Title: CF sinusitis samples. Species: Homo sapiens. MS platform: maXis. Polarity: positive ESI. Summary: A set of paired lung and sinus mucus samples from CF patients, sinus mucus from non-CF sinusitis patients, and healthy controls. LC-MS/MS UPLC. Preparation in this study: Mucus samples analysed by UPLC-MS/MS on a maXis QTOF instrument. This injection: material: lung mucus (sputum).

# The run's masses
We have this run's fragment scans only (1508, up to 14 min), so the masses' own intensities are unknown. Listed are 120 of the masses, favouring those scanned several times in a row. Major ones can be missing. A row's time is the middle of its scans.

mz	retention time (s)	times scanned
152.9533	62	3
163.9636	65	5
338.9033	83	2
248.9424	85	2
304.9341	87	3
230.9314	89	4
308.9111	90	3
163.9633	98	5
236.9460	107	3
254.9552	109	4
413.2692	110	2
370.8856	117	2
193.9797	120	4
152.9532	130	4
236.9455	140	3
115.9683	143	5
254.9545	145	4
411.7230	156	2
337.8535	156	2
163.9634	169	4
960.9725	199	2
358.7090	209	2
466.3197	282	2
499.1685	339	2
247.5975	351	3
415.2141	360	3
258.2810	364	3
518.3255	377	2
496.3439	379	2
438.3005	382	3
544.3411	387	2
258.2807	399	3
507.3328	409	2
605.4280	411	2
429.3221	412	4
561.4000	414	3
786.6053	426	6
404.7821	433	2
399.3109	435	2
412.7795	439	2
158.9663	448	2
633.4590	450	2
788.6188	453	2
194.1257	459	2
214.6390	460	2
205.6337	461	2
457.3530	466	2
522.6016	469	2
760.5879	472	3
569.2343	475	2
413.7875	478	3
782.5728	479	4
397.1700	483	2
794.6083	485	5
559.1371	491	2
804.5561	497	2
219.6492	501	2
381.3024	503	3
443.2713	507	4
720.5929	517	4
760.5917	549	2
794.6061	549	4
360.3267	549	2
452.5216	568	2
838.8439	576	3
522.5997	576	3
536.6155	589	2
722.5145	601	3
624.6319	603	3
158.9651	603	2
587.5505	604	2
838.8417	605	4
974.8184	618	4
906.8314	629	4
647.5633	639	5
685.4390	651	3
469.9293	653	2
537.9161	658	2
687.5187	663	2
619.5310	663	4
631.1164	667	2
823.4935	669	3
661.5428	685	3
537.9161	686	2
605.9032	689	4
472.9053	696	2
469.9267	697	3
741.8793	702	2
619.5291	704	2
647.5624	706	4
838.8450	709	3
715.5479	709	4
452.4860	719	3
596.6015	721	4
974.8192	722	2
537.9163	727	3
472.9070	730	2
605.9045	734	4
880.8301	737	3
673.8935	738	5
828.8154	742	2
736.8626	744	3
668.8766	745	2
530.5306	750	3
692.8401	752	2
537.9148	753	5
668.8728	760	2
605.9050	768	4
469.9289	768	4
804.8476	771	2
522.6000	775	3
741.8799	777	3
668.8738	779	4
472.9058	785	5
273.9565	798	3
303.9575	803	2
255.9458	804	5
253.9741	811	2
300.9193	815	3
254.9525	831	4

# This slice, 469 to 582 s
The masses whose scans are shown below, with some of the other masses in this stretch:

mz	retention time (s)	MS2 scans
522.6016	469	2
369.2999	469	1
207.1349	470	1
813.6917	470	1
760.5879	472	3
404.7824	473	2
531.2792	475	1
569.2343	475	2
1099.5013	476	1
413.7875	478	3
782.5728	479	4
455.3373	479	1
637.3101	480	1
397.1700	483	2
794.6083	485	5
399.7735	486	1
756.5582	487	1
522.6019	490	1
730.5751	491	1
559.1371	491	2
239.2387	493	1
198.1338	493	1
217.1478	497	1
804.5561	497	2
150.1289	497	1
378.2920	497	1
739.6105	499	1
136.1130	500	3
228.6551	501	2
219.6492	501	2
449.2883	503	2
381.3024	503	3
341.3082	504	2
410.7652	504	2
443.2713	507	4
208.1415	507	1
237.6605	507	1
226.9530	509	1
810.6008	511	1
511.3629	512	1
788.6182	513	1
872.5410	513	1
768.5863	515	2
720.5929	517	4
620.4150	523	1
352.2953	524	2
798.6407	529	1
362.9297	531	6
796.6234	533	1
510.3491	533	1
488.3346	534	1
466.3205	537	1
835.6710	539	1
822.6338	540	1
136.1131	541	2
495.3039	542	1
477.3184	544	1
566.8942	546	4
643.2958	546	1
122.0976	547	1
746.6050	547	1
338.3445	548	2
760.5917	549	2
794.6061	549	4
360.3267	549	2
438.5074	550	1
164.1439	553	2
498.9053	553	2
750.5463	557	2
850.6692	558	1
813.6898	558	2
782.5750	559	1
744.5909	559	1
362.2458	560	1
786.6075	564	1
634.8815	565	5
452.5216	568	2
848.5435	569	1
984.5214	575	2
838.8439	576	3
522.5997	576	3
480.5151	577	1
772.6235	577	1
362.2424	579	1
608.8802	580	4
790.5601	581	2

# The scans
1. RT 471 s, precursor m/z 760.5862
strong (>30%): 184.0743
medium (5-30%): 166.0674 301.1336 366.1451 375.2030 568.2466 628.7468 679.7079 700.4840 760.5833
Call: Tentatively the lipid PC 34:1 (C42H82NO8P, [M+H]+). This scan alone may not settle the call. (p = 0.67).
Assigned peaks: 760.5833 = C42H83NO8P+ (precursor) | 184.0743 = C5H15NO4P+

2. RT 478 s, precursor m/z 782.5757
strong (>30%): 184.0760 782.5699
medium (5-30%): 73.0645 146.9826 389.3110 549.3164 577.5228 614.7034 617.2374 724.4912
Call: Probably PC 36:4, C44H80NO8P, as [M+H]+.

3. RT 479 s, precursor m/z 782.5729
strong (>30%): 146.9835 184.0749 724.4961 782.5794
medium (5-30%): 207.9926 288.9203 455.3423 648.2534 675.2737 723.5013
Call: Ion formula probably C42H82NNaO8P+.

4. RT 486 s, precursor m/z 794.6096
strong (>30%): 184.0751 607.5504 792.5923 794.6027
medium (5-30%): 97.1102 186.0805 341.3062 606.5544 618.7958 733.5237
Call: Tentatively the lipid LPC 38:5 (C46H84NO7P, [M+H]+).

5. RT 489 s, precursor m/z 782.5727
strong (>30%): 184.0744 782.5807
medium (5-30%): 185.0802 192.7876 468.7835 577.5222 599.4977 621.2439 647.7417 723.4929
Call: Probably PC 36:4, C44H80NO8P, as [M+H]+. (p = 0.77).
Assigned peaks: 782.5807 = C44H81NO8P+ (precursor) | 577.5222 = C37H69O4+ | 184.0744 = C5H15NO4P+

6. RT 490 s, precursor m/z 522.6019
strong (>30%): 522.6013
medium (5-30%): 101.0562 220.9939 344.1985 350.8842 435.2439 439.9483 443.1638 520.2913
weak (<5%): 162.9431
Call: Ion formula probably C36H76N+.

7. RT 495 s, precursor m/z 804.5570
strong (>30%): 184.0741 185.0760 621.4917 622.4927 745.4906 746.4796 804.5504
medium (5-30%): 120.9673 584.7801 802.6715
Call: Ion formula probably C44H80NNaO8P+.

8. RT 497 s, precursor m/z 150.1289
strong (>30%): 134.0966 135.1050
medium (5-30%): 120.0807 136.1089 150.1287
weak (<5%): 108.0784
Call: The ion is C10H16N+. (p = 1.00).
Assigned peaks: 150.1287 = C10H16N+ (precursor) | 135.1050 = C9H13N+• | 134.0966 = C9H12N+ loss of CH4 | 120.0807 = C8H10N+ loss of C2H6

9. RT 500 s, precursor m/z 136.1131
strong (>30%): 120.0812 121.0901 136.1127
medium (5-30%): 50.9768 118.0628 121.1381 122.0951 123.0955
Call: The ion is C9H14N+. This scan alone may not settle the call. (p = 0.98).
Assigned peaks: 136.1127 = C9H14N+ (precursor) | 121.0901 = C8H11N+• | 120.0812 = C8H10N+ loss of CH4

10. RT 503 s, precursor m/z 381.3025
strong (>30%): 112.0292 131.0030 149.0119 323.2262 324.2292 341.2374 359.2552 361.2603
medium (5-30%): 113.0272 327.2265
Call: Ion formula probably C21H42NaO4+. Another ion of the same compound would help confirm this. Much of the strong signal is not assigned to this ion.

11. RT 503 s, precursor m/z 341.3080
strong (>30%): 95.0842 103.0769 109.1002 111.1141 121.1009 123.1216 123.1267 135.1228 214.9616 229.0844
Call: Ion formula probably C21H41O3+. Much of the strong signal is not assigned to this ion.

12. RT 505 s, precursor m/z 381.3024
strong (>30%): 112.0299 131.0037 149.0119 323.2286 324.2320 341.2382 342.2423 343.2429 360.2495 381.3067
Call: Ion formula probably C21H42NaO4+. Another ion of the same compound would help confirm this. Much of the strong signal is not assigned to this ion.

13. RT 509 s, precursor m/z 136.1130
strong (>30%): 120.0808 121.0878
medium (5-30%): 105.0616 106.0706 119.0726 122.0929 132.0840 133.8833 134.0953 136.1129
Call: The ion is C9H14N+. This scan alone may not settle the call.

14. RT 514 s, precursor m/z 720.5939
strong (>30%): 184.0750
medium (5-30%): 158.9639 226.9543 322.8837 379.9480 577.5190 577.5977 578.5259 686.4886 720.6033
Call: Tentatively the lipid PC O-32:0 (C40H82NO7P, [M+H]+). (p = 0.57).
Assigned peaks: 577.5977 = C39H77O2+ loss of CH6NO5P | 577.5190 = C37H69O4+ | 184.0750 = C5H15NO4P+

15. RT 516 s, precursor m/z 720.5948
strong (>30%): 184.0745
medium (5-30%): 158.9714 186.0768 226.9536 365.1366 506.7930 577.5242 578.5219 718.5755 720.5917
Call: Probably PC O-32:0, C40H82NO7P, as [M+H]+. (p = 0.74).
Assigned peaks: 720.5917 = C40H83NO7P+ (precursor) | 577.5242 = C37H69O4+ | 184.0745 = C5H15NO4P+

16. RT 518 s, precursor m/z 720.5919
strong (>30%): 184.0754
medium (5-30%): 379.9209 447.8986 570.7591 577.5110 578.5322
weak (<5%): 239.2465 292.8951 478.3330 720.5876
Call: Lipid: PC O-32:0 (C40H82NO7P, [M+H]+).
Assigned peaks: 720.5876 = C40H83NO7P+ (precursor) | 578.5322 = C33H73NO4P+ loss of C7H10O3 | 478.3330 = C24H49NO6P+

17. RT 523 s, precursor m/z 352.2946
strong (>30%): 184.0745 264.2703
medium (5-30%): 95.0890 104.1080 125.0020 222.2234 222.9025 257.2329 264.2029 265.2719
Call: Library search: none. Formula: undetermined.

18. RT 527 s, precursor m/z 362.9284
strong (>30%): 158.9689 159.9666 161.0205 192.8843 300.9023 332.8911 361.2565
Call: Likely salt cluster ion. (p = 0.65)

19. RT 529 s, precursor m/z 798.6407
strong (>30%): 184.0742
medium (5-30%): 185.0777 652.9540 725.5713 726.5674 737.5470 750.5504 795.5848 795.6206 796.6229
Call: Level 3: PC O-38:3 | C46H88NO7P | [M+H]+.
Assigned peaks: 184.0742 = C5H15NO4P+

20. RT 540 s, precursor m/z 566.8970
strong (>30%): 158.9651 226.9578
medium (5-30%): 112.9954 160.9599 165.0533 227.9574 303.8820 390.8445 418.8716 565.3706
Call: Likely inorganic or metal-containing ion. (p = 0.65)

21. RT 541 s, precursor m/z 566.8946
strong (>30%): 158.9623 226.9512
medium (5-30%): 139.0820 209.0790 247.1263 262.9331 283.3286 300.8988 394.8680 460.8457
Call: Likely inorganic or metal-containing ion. (p = 0.65)

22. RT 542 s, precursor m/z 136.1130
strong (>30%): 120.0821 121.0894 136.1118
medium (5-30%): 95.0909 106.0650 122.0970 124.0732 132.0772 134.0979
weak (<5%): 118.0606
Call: The ion is C9H14N+. (p = 1.00).
Assigned peaks: 136.1118 = C9H14N+ (precursor) | 122.0970 = C8H12N+ loss of CH2 | 121.0894 = C8H11N+• | 120.0821 = C8H10N+ loss of CH4 | 106.0650 = C7H8N+ loss of C2H6

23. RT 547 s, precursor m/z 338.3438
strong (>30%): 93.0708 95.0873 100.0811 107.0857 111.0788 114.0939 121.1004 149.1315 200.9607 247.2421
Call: Tentatively the lipid FA 22:1 amide (C22H43NO, [M+H]+). Much of the strong signal is not assigned to this ion.

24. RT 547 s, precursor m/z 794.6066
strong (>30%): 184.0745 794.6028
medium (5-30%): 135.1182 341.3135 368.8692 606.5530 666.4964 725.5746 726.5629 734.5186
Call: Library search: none. Formula: undetermined.

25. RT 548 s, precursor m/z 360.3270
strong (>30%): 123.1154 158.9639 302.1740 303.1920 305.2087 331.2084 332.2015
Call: Elutes with scan 23, and together they fit one molecule, C22H43NO, as [M+H]+ there and [M+Na]+ here. So this ion is probably C22H43NNaO+.

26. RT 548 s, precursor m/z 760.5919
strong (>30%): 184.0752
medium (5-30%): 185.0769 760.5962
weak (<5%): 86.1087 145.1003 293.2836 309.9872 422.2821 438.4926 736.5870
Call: Fragments are those of a phosphatidylcholine. Mass fits PC 34:1, C42H82NO8P, as [M+H]+. Sum composition; the individual chains are not resolved.
Assigned peaks: 760.5962 = C42H83NO8P+ (precursor) | 184.0752 = C5H15NO4P+

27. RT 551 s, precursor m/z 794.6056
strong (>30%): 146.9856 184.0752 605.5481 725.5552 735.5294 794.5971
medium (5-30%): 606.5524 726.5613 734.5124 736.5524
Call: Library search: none. Formula: undetermined. Precursor loses C3H9N to 735.5294.

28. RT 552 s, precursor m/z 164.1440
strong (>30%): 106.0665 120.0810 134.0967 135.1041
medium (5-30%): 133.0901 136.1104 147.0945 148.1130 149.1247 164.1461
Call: C11H18N+; most likely C11H17N as [M+H]+. No structure assigned. (p = 0.97).
Assigned peaks: 164.1461 = C11H18N+ (precursor) | 148.1130 = C10H14N+ loss of CH4 | 135.1041 = C9H13N+• | 134.0967 = C9H12N+ loss of C2H6 | 120.0810 = C8H10N+ loss of C3H8 | 106.0665 = C7H8N+ loss of C4H10

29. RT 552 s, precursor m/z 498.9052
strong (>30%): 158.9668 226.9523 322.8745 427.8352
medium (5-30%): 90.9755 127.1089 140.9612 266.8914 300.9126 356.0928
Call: Likely salt cluster ion. (p = 0.65)

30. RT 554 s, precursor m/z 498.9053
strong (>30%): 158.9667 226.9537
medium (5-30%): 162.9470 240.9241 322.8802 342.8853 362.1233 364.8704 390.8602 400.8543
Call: Likely salt cluster ion. (p = 0.65)

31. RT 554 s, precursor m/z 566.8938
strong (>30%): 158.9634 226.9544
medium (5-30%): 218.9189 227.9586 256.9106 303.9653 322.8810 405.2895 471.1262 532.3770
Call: Likely inorganic or metal-containing ion. (p = 0.65)

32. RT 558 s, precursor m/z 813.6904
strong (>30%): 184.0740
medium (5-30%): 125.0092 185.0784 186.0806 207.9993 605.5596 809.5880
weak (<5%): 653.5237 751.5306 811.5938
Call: C47H94N2O6P+; most likely C47H93N2O6P as [M+H]+. No structure assigned. (p = 0.81). Class: Sphingolipids.
Assigned peaks: 184.0740 = C5H15NO4P+

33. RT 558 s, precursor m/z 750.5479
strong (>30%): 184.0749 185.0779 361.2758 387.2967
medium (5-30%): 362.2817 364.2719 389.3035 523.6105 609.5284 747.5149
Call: Ion formula probably C43H77NO7P+.

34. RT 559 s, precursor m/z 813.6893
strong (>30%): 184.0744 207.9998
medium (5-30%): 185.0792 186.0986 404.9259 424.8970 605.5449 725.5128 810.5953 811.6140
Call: SM 42:2;O2, C47H93N2O6P, [M+H]+; sphingomyelin by its class-specific fragments.
Assigned peaks: 184.0744 = C5H15NO4P+

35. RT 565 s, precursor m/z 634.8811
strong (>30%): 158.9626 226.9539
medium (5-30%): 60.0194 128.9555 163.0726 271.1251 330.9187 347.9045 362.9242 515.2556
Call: Likely salt cluster ion. This scan alone may not settle the call. (p = 0.78)

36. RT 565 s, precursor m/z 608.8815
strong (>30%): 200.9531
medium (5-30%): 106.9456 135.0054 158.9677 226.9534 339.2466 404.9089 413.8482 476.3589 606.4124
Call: Likely inorganic or metal-containing ion. (p = 0.65)

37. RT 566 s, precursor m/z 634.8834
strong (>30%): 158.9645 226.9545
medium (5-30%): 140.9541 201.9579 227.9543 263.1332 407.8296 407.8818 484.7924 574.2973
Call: Likely inorganic or metal-containing ion. (p = 0.65)

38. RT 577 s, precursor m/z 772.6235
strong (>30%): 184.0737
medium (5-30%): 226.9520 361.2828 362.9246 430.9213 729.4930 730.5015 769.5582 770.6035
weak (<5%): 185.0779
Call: ether phosphatidylcholine; PC O-36:2; C44H86NO7P; [M+H]+.
Assigned peaks: 184.0737 = C5H15NO4P+

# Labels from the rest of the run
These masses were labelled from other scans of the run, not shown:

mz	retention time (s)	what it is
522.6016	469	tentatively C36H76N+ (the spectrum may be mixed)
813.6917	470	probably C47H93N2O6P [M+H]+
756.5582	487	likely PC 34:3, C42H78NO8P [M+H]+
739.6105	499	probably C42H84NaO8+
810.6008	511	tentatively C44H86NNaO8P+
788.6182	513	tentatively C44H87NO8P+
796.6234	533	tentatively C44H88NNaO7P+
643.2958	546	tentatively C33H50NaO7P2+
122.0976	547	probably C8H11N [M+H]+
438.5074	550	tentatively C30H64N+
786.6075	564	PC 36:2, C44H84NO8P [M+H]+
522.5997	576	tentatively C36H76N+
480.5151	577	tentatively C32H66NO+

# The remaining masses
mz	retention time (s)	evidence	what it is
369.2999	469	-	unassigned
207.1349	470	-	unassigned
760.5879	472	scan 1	tentatively PC 34:1, C42H82NO8P [M+H]+
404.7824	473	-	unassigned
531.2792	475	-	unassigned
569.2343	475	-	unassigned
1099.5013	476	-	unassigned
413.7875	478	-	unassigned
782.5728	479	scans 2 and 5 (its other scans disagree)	likely PC 36:4, C44H80NO8P [M+H]+
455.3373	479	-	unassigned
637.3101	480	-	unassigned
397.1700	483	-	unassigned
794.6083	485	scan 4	tentatively LPC 38:5, C46H84NO7P [M+H]+
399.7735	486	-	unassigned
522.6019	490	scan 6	tentatively C36H76N+
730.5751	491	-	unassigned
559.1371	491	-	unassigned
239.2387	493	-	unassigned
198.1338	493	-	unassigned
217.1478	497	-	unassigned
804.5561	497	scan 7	tentatively C44H80NNaO8P+
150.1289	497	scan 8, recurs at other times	C10H16N+ (perhaps background, or a peak's tail)
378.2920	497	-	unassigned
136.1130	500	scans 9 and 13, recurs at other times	probably C9H14N+ (perhaps background, or a peak's tail)
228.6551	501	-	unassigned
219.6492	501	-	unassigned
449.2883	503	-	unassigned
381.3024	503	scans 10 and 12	tentatively C21H42NaO4+ (the spectrum may be mixed)
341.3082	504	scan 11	tentatively C21H41O3+ (the spectrum may be mixed)
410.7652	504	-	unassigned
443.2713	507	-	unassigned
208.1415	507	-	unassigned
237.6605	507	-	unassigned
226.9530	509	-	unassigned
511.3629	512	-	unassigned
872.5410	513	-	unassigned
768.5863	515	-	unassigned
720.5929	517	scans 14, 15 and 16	likely PC O-32:0, C40H82NO7P [M+H]+
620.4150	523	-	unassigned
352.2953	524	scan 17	unassigned
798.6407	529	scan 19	PC O-38:3, C46H88NO7P [M+H]+
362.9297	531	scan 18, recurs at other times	probably a salt cluster ion (perhaps background, or a peak's tail)
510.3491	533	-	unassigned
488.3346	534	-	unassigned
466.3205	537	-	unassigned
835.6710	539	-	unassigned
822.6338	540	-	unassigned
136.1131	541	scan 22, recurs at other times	C9H14N+ (perhaps background, or a peak's tail)
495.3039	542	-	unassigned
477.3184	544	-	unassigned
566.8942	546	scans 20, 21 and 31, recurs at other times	probably an inorganic or metal-containing ion (perhaps background, or a peak's tail)
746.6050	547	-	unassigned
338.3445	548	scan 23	tentatively FA 22:1 amide, C22H43NO [M+H]+ (the spectrum may be mixed), usually a lab contaminant
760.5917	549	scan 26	PC 34:1, C42H82NO8P [M+H]+
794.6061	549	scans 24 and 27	unassigned
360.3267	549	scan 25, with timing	probably [M+Na]+ of the molecule that gives 338.3445 (tentatively FA 22:1 amide), usually a lab contaminant
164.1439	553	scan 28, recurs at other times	probably C11H17N [M+H]+ (perhaps background, or a peak's tail)
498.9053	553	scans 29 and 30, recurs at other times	probably a salt cluster ion (perhaps background, or a peak's tail)
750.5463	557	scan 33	tentatively C43H77NO7P+
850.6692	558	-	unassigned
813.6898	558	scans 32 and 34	SM 42:2;O2, C47H93N2O6P [M+H]+
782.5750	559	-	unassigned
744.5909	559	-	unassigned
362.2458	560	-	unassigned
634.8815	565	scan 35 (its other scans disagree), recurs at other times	probably a salt cluster ion (perhaps background, or a peak's tail)
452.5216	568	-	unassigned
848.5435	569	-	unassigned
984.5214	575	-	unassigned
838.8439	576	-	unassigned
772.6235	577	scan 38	PC O-36:2, C44H86NO7P [M+H]+
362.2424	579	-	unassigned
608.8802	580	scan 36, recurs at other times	probably an inorganic or metal-containing ion (perhaps background, or a peak's tail)
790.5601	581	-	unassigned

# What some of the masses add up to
- At 548 s, 2 masses probably come from one molecule, tentatively FA 22:1 amide (C22H43NO), usually a lab contaminant: 338.3445 [M+H]+ and 360.3267 [M+Na]+.